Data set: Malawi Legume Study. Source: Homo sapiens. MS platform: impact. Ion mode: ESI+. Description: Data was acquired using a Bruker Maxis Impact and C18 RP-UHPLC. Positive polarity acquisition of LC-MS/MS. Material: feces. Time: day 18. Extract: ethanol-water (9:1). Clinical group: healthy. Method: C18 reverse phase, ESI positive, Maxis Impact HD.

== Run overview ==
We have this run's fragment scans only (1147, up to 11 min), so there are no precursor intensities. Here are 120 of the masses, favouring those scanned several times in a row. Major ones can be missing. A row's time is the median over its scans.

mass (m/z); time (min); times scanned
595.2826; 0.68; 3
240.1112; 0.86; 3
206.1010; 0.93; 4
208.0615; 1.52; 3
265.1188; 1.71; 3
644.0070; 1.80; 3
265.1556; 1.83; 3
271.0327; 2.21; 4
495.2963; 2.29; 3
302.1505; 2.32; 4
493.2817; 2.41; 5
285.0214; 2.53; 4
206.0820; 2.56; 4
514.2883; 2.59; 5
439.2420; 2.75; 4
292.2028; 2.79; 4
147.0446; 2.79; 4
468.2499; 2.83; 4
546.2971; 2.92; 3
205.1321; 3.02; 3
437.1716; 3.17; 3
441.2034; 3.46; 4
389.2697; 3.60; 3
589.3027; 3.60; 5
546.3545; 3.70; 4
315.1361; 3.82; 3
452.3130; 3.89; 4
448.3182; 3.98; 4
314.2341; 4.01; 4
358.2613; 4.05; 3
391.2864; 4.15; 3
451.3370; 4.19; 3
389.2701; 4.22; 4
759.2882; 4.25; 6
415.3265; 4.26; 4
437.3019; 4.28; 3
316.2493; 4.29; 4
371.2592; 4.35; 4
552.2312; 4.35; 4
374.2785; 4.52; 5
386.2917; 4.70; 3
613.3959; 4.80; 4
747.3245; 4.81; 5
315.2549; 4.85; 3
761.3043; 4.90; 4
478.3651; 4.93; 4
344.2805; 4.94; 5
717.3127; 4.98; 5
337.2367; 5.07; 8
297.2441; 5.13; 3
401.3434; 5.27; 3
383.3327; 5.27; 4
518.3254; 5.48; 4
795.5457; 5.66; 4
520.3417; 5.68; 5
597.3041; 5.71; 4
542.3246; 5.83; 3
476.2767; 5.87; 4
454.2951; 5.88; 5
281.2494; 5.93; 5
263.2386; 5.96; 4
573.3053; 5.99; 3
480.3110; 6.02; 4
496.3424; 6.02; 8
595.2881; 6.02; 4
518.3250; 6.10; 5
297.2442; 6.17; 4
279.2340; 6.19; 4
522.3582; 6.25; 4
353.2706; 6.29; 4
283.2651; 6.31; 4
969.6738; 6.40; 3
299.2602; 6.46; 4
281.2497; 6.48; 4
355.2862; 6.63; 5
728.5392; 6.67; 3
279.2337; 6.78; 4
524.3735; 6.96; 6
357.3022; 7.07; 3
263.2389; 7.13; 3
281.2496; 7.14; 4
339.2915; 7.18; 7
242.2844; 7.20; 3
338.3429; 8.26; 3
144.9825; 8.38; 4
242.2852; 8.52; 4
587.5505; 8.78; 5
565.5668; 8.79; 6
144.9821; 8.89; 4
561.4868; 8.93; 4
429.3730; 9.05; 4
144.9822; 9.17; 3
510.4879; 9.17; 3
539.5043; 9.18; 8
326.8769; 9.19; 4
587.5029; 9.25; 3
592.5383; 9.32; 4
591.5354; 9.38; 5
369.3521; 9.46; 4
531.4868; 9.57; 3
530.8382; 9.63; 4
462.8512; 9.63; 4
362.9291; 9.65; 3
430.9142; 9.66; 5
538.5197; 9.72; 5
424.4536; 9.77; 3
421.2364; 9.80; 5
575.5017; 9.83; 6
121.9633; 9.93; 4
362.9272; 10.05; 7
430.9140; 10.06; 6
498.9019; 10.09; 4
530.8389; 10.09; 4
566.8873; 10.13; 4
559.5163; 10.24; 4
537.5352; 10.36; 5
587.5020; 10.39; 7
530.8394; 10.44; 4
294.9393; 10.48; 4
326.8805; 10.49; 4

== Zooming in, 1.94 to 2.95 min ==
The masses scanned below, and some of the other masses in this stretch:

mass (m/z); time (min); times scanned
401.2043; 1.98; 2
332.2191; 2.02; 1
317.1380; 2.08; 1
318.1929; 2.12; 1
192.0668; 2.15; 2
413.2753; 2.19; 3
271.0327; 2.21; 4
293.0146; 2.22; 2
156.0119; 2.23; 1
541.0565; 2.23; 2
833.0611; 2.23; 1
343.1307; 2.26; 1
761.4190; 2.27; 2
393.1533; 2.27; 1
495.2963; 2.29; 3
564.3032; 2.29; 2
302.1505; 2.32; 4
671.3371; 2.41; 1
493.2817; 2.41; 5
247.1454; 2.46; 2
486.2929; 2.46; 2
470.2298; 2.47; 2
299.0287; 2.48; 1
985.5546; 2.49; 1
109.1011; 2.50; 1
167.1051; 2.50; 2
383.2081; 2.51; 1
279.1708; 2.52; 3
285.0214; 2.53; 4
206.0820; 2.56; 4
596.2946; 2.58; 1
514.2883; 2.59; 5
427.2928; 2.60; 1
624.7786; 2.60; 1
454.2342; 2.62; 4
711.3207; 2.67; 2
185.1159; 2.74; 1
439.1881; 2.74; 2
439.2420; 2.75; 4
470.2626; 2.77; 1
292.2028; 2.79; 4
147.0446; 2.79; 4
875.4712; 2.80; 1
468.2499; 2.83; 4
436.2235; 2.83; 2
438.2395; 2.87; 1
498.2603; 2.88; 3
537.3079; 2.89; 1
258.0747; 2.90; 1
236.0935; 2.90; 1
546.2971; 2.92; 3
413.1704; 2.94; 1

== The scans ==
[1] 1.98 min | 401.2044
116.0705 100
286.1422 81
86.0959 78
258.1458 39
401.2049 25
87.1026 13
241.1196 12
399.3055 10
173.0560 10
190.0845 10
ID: Ion C17H29N4O7+, likely [M+H]+ of C17H28N4O7; structure open. (p = 0.78).
Peaks:
- 401.2049 = precursor
- 258.1458 = C11H20N3O4+
- 241.1196 = C11H17N2O4+
- 173.0560 = C6H9N2O4+
- 116.0705 = C5H10NO2+
- 86.0959 = C5H12N+

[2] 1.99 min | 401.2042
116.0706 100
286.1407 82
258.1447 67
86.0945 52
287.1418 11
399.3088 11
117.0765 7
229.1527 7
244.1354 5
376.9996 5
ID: Ion C17H29N4O7+, likely [M+H]+ of C17H28N4O7; structure open. (p = 0.77).
Peaks:
- 286.1407 = C12H20N3O5+
- 258.1447 = C11H20N3O4+
- 244.1354 = C15H18NO2+
- 116.0706 = C5H10NO2+

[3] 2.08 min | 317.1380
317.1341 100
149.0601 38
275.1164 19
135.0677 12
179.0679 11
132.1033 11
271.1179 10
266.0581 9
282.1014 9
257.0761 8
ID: Losses from the precursor: H2O + NH3 to 282.1014.

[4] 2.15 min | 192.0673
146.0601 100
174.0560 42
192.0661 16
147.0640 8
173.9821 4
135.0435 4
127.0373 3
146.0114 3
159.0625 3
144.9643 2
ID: Tentatively (2-oxo-2,3-dihydro-1H-indol-3-yl)acetic acid, O=C(O)CC1C(O)=Nc2ccccc21 (C10H9NO3, [M+H]+). A better scan would help confirm this. (p = 0.54).
Possible structures for C10H9NO3 [M+H]+ (probability):
- (2-oxo-2,3-dihydro-1H-indol-3-yl)acetic acid, O=C(O)CC1C(O)=Nc2ccccc21 (0.54)
- 5-hydroxyindole-3-acetic acid, O=C(O)Cc1c[nH]c2ccc(O)cc12 (0.04)
- not listed (0.42)
Peaks:
- 192.0661 = precursor
- 174.0560 = C10H8NO2+ loss of H2O
- 146.0601 = C9H8NO+ loss of CH2O2
- 135.0435 = C8H7O2+ loss of C2H3NO

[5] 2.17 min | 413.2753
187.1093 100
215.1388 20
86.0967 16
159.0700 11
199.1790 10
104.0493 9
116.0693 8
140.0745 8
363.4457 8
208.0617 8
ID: Low-mass fragments fit 104.0493 C7H6N+, 86.0967 C5H12N+.

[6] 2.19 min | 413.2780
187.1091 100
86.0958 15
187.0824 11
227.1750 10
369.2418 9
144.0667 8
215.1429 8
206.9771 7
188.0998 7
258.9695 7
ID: Best ion formula, uncertain: C20H37N4O5+. (p = 0.53).
Possible structures for C20H36N4O5 [M+H]+ (probability):
- CCC(C)C(NC(=O)C(N)CC(C)C)C(=O)N1CCCC1C(=O)NC(C)C(=O)O (0.14)
- CCC(C)C(N)C(=O)NC(C(=O)N1CCCC1C(=O)NC(C)C(=O)O)C(C)CC (in silico) (0.03)
- not listed (0.83)
Peaks:
- 227.1750 = C12H23N2O2+
- 215.1429 = C15H19O+
- 187.1091 = C8H15N2O3+
- 187.0824 = C6H11N4O3+
- 144.0667 = C6H10NO3+
- 86.0958 = C5H12N+

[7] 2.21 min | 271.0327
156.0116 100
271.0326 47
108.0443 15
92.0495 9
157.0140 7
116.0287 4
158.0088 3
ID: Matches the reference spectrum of sulfamethizole. Formula C9H10N4O2S2, ion [M+H]+, structure Cc1nnc(NS(=O)(=O)c2ccc(N)cc2)s1. No standard was run, so an isomer is possible.
Peaks:
- 271.0326 = precursor
- 156.0116 = C6H6NO2S+ (*S(=O)(=O)c1ccc(N)cc1)
- 116.0287 = C3H6N3S+
- 108.0443 = C6H6NO+
- 92.0495 = C6H6N+ (*c1ccc(N)cc1)

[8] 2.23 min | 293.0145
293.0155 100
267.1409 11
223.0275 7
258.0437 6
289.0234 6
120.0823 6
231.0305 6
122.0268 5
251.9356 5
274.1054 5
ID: Appears at about the same time as scan 7, and the two masses fit one molecule, C9H10N4O2S2, as [M+H]+ there and [M+Na]+ here. So this ion is probably C9H10N4NaO2S2+.

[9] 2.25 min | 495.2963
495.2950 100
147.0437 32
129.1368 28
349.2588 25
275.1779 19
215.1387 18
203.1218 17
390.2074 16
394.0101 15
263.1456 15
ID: Best ion formula, uncertain: C28H39N4O4+. A better scan would help confirm this.

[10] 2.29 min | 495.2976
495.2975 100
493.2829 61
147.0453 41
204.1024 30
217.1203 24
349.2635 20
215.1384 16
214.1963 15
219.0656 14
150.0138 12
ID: The ion is C28H39N4O4+. A better scan would help confirm this.

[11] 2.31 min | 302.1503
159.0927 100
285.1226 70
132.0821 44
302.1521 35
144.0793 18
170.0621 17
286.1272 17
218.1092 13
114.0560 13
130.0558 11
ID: [M+H]+ of C16H19N3O3; a weak lead is trp-pro, NC(Cc1c[nH]c2ccccc12)C(=O)N1CCCC1C(=O)O or something close to it.

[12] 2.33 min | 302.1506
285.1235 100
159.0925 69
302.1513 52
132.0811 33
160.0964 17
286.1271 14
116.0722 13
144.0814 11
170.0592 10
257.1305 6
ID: [M+H]+ of C16H19N3O3; probably trp-pro, NC(Cc1c[nH]c2ccccc12)C(=O)N1CCCC1C(=O)O or a near isomer. (p = 0.87).
Peaks:
- 302.1513 = precursor
- 285.1235 = C16H17N2O3+ loss of NH3
- 257.1305 = C15H17N2O2+ loss of CH3NO
- 159.0925 = C10H11N2+
- 144.0814 = C10H10N+
- 132.0811 = C9H10N+

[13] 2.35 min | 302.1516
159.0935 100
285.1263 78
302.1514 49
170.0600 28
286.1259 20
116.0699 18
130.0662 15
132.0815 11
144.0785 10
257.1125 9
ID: The ion is C16H20N3O3+.

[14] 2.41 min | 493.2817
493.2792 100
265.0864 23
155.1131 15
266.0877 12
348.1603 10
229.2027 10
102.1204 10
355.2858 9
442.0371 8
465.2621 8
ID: Best ion formula, uncertain: C28H37N4O4+. A better scan would help confirm this.

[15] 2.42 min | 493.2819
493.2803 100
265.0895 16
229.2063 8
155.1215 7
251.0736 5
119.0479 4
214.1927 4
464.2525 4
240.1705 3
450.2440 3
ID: The ion is C28H37N4O4+. A better scan would help confirm this.

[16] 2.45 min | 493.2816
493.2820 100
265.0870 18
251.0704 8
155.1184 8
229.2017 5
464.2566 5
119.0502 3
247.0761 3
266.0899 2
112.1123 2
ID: Ion C28H37N4O4+, likely [M+H]+ of C28H36N4O4; structure open. (p = 0.90).
Possible structures for C28H36N4O4 [M+H]+ (probability):
- O=C1C2c3cc(ccc3OC2c2ccc(O)cc2)C2CC(O)=NCCCN1CCCCNCCCN2 (0.27)
- O=C1CC2NCCCNCCCCN(CCCN1)C(=O)C=Cc1ccc(O)c(c1)Oc1ccc2cc1 (0.15)
- O=C1CC2NCCCNCCCCN(CCCN1)C(=O)C1c3c(cccc32)OC1c1ccc(O)cc1 (0.14)
- not listed (0.44)
Peaks:
- 493.2820 = precursor
- 464.2566 = C27H34N3O4+ loss of CH3N
- 265.0870 = C17H13O3+
- 251.0704 = C16H11O3+
- 247.0761 = C17H11O2+
- 229.2017 = C11H25N4O+
- 155.1184 = C8H15N2O+
- 119.0502 = C8H7O+
- 112.1123 = C7H14N+

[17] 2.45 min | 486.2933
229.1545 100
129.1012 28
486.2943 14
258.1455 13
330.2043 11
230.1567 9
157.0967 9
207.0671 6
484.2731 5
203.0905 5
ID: Best ion formula, uncertain: C22H40N5O7+. (p = 0.53).
Peaks:
- 486.2943 = precursor
- 330.2043 = C15H28N3O5+
- 258.1455 = C11H20N3O4+
- 229.1545 = C11H21N2O3+
- 207.0671 = C12H7N4+

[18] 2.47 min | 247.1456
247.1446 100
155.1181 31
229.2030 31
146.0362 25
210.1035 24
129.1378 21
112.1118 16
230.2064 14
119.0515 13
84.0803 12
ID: Best ion formula, uncertain: C14H19N2O2+. A better scan would help confirm this.

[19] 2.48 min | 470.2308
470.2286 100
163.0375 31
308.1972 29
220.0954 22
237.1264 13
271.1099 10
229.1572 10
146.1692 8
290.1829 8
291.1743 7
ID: [M+H]+ of C25H31N3O6; probably Di-caffeoyl-spermidine, O=C(C=Cc1ccc(O)c(O)c1)NCCCCNCCCNC(=O)C=Cc1ccc(O)c(O)c1 or a near isomer. (p = 0.74).
Possible structures for C25H31N3O6 [M+H]+ (probability):
- Di-caffeoyl-spermidine, O=C(C=Cc1ccc(O)c(O)c1)NCCCCNCCCNC(=O)C=Cc1ccc(O)c(O)c1 (0.23)
- NCCCCN(CCCNC(=O)C=Cc1ccc(O)c(O)c1)C(=O)C=Cc1ccc(O)c(O)c1 (0.03)
- NCCCCNCCCN(C(=O)C=Cc1ccc(O)c(O)c1)C(=O)C=Cc1ccc(O)c(O)c1 (0.03)
- not listed (0.71)
Peaks:
- 470.2286 = precursor
- 308.1972 = C16H26N3O3+
- 291.1743 = C21H23O+
- 271.1099 = C15H15N2O3+
- 237.1264 = C15H15N3+•
- 229.1572 = C14H19N3+•
- 163.0375 = C7H5N3O2+•

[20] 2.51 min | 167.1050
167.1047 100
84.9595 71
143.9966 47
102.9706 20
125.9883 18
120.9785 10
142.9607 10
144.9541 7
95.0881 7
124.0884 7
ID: Reads as inorganic or metal-containing ion. A better scan would help confirm this. (p = 0.78)

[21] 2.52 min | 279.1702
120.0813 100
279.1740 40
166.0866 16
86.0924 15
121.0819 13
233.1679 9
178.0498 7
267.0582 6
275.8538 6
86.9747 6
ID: Best ion formula, uncertain: C15H23N2O3+. (p = 0.55). Class: Carboxylic acids and derivatives.
Peaks:
- 279.1740 = precursor
- 178.0498 = C9H8NO3+
- 166.0866 = C9H12NO2+
- 120.0813 = C8H10N+

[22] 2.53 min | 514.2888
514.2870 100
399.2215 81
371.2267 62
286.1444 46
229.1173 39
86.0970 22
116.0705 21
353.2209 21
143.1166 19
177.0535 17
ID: Best ion formula, uncertain: C23H40N5O8+. (p = 0.52).
Possible structures for C23H39N5O8 [M+H]+ (probability):
- CCC(C)C(NC(=O)CNC(=O)C(CC(C)C)NC(=O)C(N)CC(=O)O)C(=O)N1CCCC1C(=O)O (in silico) (0.11)
- not listed (0.89)
Peaks:
- 514.2870 = precursor
- 229.1173 = C8H15N5O3+•
- 177.0535 = C8H7N3O2+•
- 116.0705 = C5H10NO2+
- 86.0970 = C5H12N+

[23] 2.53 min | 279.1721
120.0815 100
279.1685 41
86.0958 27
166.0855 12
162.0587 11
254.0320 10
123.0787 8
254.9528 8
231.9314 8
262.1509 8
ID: [M+H]+ of C15H22N2O3; a weak lead is H-Leu-Phe-OH, CC(C)CC(N)C(=O)NC(Cc1ccccc1)C(=O)O or something close to it. (p = 0.58).
Possible structures for C15H22N2O3 [M+H]+ (probability):
- H-Leu-Phe-OH, CC(C)CC(N)C(=O)NC(Cc1ccccc1)C(=O)O (0.13)
- not listed (0.87)
Peaks:
- 279.1685 = precursor
- 120.0815 = C8H10N+
- 86.0958 = C5H12N+

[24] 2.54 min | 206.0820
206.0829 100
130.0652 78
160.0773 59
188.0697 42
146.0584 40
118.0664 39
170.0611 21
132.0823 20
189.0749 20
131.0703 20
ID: The ion is C11H12NO3+. A better scan would help confirm this.

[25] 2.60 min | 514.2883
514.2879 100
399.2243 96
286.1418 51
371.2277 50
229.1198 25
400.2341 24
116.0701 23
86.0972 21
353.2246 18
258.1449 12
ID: Low-mass fragments fit 116.0701 C5H10NO2+, 86.0972 C5H12N+.

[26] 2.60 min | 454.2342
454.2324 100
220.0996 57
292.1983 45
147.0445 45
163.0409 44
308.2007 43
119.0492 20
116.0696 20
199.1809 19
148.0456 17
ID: Ion C25H32N3O5+, likely [M+H]+ of C25H31N3O5; structure open.

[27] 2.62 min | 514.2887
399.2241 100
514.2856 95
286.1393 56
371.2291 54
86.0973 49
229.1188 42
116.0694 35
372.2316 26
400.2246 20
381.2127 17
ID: Best ion formula, uncertain: C23H40N5O8+. (p = 0.55).
Peaks:
- 514.2856 = precursor
- 399.2241 = C18H31N4O6+
- 381.2127 = C18H29N4O5+
- 371.2291 = C17H31N4O5+
- 286.1393 = C12H20N3O5+
- 229.1188 = C10H17N2O4+
- 86.0973 = C5H12N+

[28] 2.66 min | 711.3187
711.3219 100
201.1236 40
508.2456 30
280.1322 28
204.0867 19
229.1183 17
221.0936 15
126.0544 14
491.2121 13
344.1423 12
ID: Ion C31H47N6O13+, likely [M+H]+ of C31H46N6O13; structure open. A better scan would help confirm this. (p = 0.74).
Peaks:
- 711.3219 = precursor
- 229.1183 = C10H17N2O4+
- 221.0936 = C11H13N2O3+
- 204.0867 = C8H14NO5+
- 201.1236 = C9H17N2O3+

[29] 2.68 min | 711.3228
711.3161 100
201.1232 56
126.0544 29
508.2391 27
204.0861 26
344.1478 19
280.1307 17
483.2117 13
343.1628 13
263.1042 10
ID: Unknown.

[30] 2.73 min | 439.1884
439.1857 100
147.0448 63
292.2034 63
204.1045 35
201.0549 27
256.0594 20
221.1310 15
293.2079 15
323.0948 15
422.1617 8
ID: Best ion formula, uncertain: C24H27N2O6+. A better scan would help confirm this.

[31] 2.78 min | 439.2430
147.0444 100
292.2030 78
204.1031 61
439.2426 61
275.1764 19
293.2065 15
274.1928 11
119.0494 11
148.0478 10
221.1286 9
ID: [M+H]+ of C25H31N3O4; probably Dicoumaroyl Spermidine, O=C(C=Cc1ccc(O)cc1)NCCCCNCCCNC(=O)C=Cc1ccc(O)cc1 or a near isomer. What was isolated is the M+1 isotope of that ion. (p = 0.74)

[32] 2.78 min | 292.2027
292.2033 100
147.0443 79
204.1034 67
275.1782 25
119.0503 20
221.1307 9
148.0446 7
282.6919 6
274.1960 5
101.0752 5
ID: Ion C16H26N3O2+, likely [M+H]+ of C16H25N3O2; structure open. A better scan would help confirm this. (p = 0.87).
Possible structures for C16H25N3O2 [M+H]+ (probability):
- NCCCCNCCCNC(=O)C=Cc1ccc(O)cc1 (in silico) (0.09)
- NCCCCNCCCNC(=O)C=Cc1cccc(O)c1 (in silico) (0.05)
- not listed (0.86)
Peaks:
- 292.2033 = precursor
- 204.1034 = C12H14NO2+ loss of C4H12N2
- 147.0443 = C9H7O2+
- 119.0503 = C8H7O+

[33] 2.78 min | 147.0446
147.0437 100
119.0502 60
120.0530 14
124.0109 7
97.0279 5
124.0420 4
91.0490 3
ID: The ion is C9H7O2+. A better scan would help confirm this. (p = 0.98).
Peaks:
- 147.0437 = precursor
- 119.0502 = C8H7O+ loss of CO
- 97.0279 = C5H5O2+ loss of C4H2

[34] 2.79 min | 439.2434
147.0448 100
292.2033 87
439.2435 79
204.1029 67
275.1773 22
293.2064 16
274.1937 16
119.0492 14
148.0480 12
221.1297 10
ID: Tentatively Dicoumaroyl Spermidine, O=C(C=Cc1ccc(O)cc1)NCCCCNCCCNC(=O)C=Cc1ccc(O)cc1 (C25H31N3O4, [M+H]+). What was isolated is the M+1 isotope of that ion. (p = 0.50)

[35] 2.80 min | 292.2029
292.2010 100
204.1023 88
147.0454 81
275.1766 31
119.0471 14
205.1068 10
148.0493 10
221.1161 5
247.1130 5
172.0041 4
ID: Ion C16H26N3O2+, likely [M+H]+ of C16H25N3O2; structure open. A better scan would help confirm this. (p = 0.89).
Possible structures for C16H25N3O2 [M+H]+ (probability):
- NCCCCNCCCNC(=O)C=Cc1ccc(O)cc1 (in silico) (0.09)
- NCCCCNCCCNC(=O)C=Cc1cccc(O)c1 (in silico) (0.04)
- p-Coumaroyl spermidine, NCCCNCCCCNC(=O)C=Cc1ccc(O)cc1 (0.04)
- not listed (0.83)
Peaks:
- 292.2010 = precursor
- 275.1766 = C16H23N2O2+ loss of NH3
- 204.1023 = C12H14NO2+ loss of C4H12N2
- 147.0454 = C9H7O2+

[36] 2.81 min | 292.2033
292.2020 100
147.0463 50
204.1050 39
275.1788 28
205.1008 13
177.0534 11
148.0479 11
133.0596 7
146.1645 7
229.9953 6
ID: Best ion formula, uncertain: C16H26N3O2+. May be an in-source fragment.

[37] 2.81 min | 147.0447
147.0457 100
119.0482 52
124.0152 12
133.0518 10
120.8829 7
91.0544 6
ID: The ion is C9H7O2+. May be an in-source fragment.

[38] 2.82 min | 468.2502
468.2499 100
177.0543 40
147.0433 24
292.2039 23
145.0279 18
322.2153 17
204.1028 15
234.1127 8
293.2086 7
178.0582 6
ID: [M+H]+ of C26H33N3O5; a weak lead is COc1cc(C=CC(=O)NCCCCN(CCCN)C(=O)C=Cc2ccc(O)cc2)ccc1O or something close to it. (p = 0.53).
Possible structures for C26H33N3O5 [M+H]+ (probability):
- COc1cc(C=CC(=O)NCCCCN(CCCN)C(=O)C=Cc2ccc(O)cc2)ccc1O (0.12)
- COc1cc(C=CC(=O)NCCCCNCCCNC(=O)C=Cc2ccc(O)cc2)ccc1O (0.11)
- COc1cc(C=CC(=O)N(CCCCN)CCCNC(=O)C=Cc2ccc(O)cc2)ccc1O (0.10)
- COc1cc(C=CC(=O)NCCCNCCCCNC(=O)C=Cc2ccc(O)cc2)ccc1O (0.05)
- not listed (0.62)
Peaks:
- 468.2499 = precursor
- 292.2039 = C16H26N3O2+
- 234.1127 = C13H16NO3+
- 204.1028 = C12H14NO2+
- 177.0543 = C10H9O3+
- 147.0433 = C7H5N3O+•

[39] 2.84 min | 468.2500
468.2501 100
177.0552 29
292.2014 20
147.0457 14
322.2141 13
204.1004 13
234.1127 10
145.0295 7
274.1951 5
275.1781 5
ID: [M+H]+ of C26H33N3O5; a weak lead is COc1cc(C=CC(=O)NCCCCN(CCCN)C(=O)C=Cc2ccc(O)cc2)ccc1O or something close to it. (p = 0.53).
Possible structures for C26H33N3O5 [M+H]+ (probability):
- COc1cc(C=CC(=O)NCCCCN(CCCN)C(=O)C=Cc2ccc(O)cc2)ccc1O (0.12)
- COc1cc(C=CC(=O)NCCCCNCCCNC(=O)C=Cc2ccc(O)cc2)ccc1O (0.11)
- COc1cc(C=CC(=O)N(CCCCN)CCCNC(=O)C=Cc2ccc(O)cc2)ccc1O (0.10)
- COc1cc(C=CC(=O)NCCCNCCCCNC(=O)C=Cc2ccc(O)cc2)ccc1O (0.05)
- not listed (0.62)
Peaks:
- 468.2501 = precursor
- 322.2141 = C17H28N3O3+
- 292.2014 = C16H26N3O2+
- 274.1951 = C18H26O2+•
- 234.1127 = C13H16NO3+
- 177.0552 = C10H9O3+
- 145.0295 = C9H5O2+

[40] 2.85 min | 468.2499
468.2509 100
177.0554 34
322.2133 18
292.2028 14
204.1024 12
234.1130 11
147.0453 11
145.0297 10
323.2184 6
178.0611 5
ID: [M+H]+ of C26H33N3O5; a weak lead is COc1cc(C=CC(=O)NCCCCN(CCCN)C(=O)C=Cc2ccc(O)cc2)ccc1O or something close to it. (p = 0.53).
Possible structures for C26H33N3O5 [M+H]+ (probability):
- COc1cc(C=CC(=O)NCCCCN(CCCN)C(=O)C=Cc2ccc(O)cc2)ccc1O (0.12)
- COc1cc(C=CC(=O)NCCCCNCCCNC(=O)C=Cc2ccc(O)cc2)ccc1O (0.11)
- COc1cc(C=CC(=O)N(CCCCN)CCCNC(=O)C=Cc2ccc(O)cc2)ccc1O (0.10)
- COc1cc(C=CC(=O)NCCCNCCCCNC(=O)C=Cc2ccc(O)cc2)ccc1O (0.05)
- not listed (0.62)
Peaks:
- 468.2509 = precursor
- 322.2133 = C17H28N3O3+
- 292.2028 = C16H26N3O2+
- 234.1130 = C13H16NO3+
- 204.1024 = C12H14NO2+
- 177.0554 = C10H9O3+
- 147.0453 = C9H7O2+
- 145.0297 = C9H5O2+

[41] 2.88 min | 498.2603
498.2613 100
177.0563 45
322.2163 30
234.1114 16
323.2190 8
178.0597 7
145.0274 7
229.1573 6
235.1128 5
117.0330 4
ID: The ion is C27H36N3O6+.

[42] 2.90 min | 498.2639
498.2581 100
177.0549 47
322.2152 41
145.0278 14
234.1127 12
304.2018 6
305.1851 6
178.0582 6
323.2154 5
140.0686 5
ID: [M+H]+ of C27H35N3O6; a weak lead is Di-feruloyl-spermidine, COc1cc(C=CC(=O)NCCCCNCCCNC(=O)C=Cc2ccc(O)c(OC)c2)ccc1O or something close to it. (p = 0.58).
Possible structures for C27H35N3O6 [M+H]+ (probability):
- Di-feruloyl-spermidine, COc1cc(C=CC(=O)NCCCCNCCCNC(=O)C=Cc2ccc(O)c(OC)c2)ccc1O (0.44)
- not listed (0.56)
Peaks:
- 498.2581 = precursor
- 304.2018 = C17H26N3O2+
- 234.1127 = C13H16NO3+
- 177.0549 = C10H9O3+

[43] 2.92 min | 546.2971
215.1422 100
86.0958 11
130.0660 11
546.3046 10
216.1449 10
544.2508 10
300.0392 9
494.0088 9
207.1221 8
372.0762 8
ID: Low-mass fragments fit 130.0660 C9H8N+, 86.0958 C5H12N+.

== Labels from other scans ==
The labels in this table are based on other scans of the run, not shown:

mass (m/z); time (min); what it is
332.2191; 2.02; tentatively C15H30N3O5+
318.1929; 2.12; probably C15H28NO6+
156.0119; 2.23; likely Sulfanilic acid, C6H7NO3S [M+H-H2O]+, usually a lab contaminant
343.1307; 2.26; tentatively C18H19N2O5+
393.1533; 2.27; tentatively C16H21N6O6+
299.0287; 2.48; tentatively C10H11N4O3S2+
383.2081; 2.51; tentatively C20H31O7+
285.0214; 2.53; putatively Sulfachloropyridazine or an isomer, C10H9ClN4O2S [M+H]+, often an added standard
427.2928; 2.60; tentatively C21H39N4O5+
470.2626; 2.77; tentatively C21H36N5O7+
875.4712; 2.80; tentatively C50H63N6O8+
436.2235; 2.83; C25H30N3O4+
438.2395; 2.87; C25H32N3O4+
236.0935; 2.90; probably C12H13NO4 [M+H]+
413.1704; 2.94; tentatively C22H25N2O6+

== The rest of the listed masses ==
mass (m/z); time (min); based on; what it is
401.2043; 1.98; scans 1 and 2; probably C17H28N4O7 [M+H]+
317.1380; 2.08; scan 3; unlabelled
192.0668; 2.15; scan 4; tentatively (2-oxo-2,3-dihydro-1H-indol-3-yl)acetic acid, C10H9NO3 [M+H]+
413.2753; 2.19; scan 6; tentatively C20H37N4O5+
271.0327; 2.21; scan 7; putatively sulfamethizole, C9H10N4O2S2 [M+H]+, often an added standard
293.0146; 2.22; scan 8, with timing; probably [M+Na]+ of the molecule that gives 271.0327 (putatively sulfamethizole), often an added standard
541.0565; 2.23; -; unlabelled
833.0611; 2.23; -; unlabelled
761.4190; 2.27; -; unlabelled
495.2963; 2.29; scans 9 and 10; tentatively C28H39N4O4+
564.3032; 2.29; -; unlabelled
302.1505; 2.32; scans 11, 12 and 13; likely trp-pro or an isomer, C16H19N3O3 [M+H]+
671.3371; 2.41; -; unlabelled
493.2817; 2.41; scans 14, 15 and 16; probably C28H36N4O4 [M+H]+
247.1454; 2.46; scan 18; tentatively C14H19N2O2+
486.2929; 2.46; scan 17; tentatively C22H40N5O7+
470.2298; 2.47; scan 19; likely Di-caffeoyl-spermidine or an isomer, C25H31N3O6 [M+H]+
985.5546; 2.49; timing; probably [2M+H]+ of the molecule that gives 493.2817 (C28H36N4O4)
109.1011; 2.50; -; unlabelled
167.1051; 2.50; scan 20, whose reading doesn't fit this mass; unlabelled
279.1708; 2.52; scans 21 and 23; tentatively H-Leu-Phe-OH or an isomer, C15H22N2O3 [M+H]+
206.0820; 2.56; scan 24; probably C11H12NO3+
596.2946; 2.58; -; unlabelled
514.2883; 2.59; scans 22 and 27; tentatively C23H40N5O8+
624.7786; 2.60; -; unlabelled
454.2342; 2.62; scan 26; probably C25H31N3O5 [M+H]+
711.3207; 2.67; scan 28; probably C31H46N6O13 [M+H]+
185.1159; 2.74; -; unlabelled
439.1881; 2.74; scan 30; tentatively C24H27N2O6+
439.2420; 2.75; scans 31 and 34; perhaps an isotope peak of C25H32N3O4+
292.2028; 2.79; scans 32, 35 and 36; probably C16H25N3O2 [M+H]+
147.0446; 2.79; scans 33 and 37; probably C9H7O2+
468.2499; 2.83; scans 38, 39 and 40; tentatively COc1cc(C=CC(=O)NCCCCN(CCCN)C(=O)C=Cc2ccc(O)cc2)ccc1O or an isomer, C26H33N3O5 [M+H]+
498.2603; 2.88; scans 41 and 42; tentatively Di-feruloyl-spermidine or an isomer, C27H35N3O6 [M+H]+
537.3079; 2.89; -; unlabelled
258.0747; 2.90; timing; probably [M+Na]+ of the molecule that gives 236.0935 (C12H13NO4)
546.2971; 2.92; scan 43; unlabelled

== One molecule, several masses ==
- At 2.21 min, 2 masses probably come from one molecule, putatively sulfamethizole (C9H10N4O2S2), often an added standard: 271.0327 [M+H]+ and 293.0146 [M+Na]+.
- At 2.41 min, 2 masses probably come from one molecule, C28H36N4O4: 493.2817 [M+H]+ and 985.5546 [2M+H]+.
- At 2.90 min, 2 masses probably come from one molecule, C12H13NO4: 236.0935 [M+H]+ and 258.0747 [M+Na]+.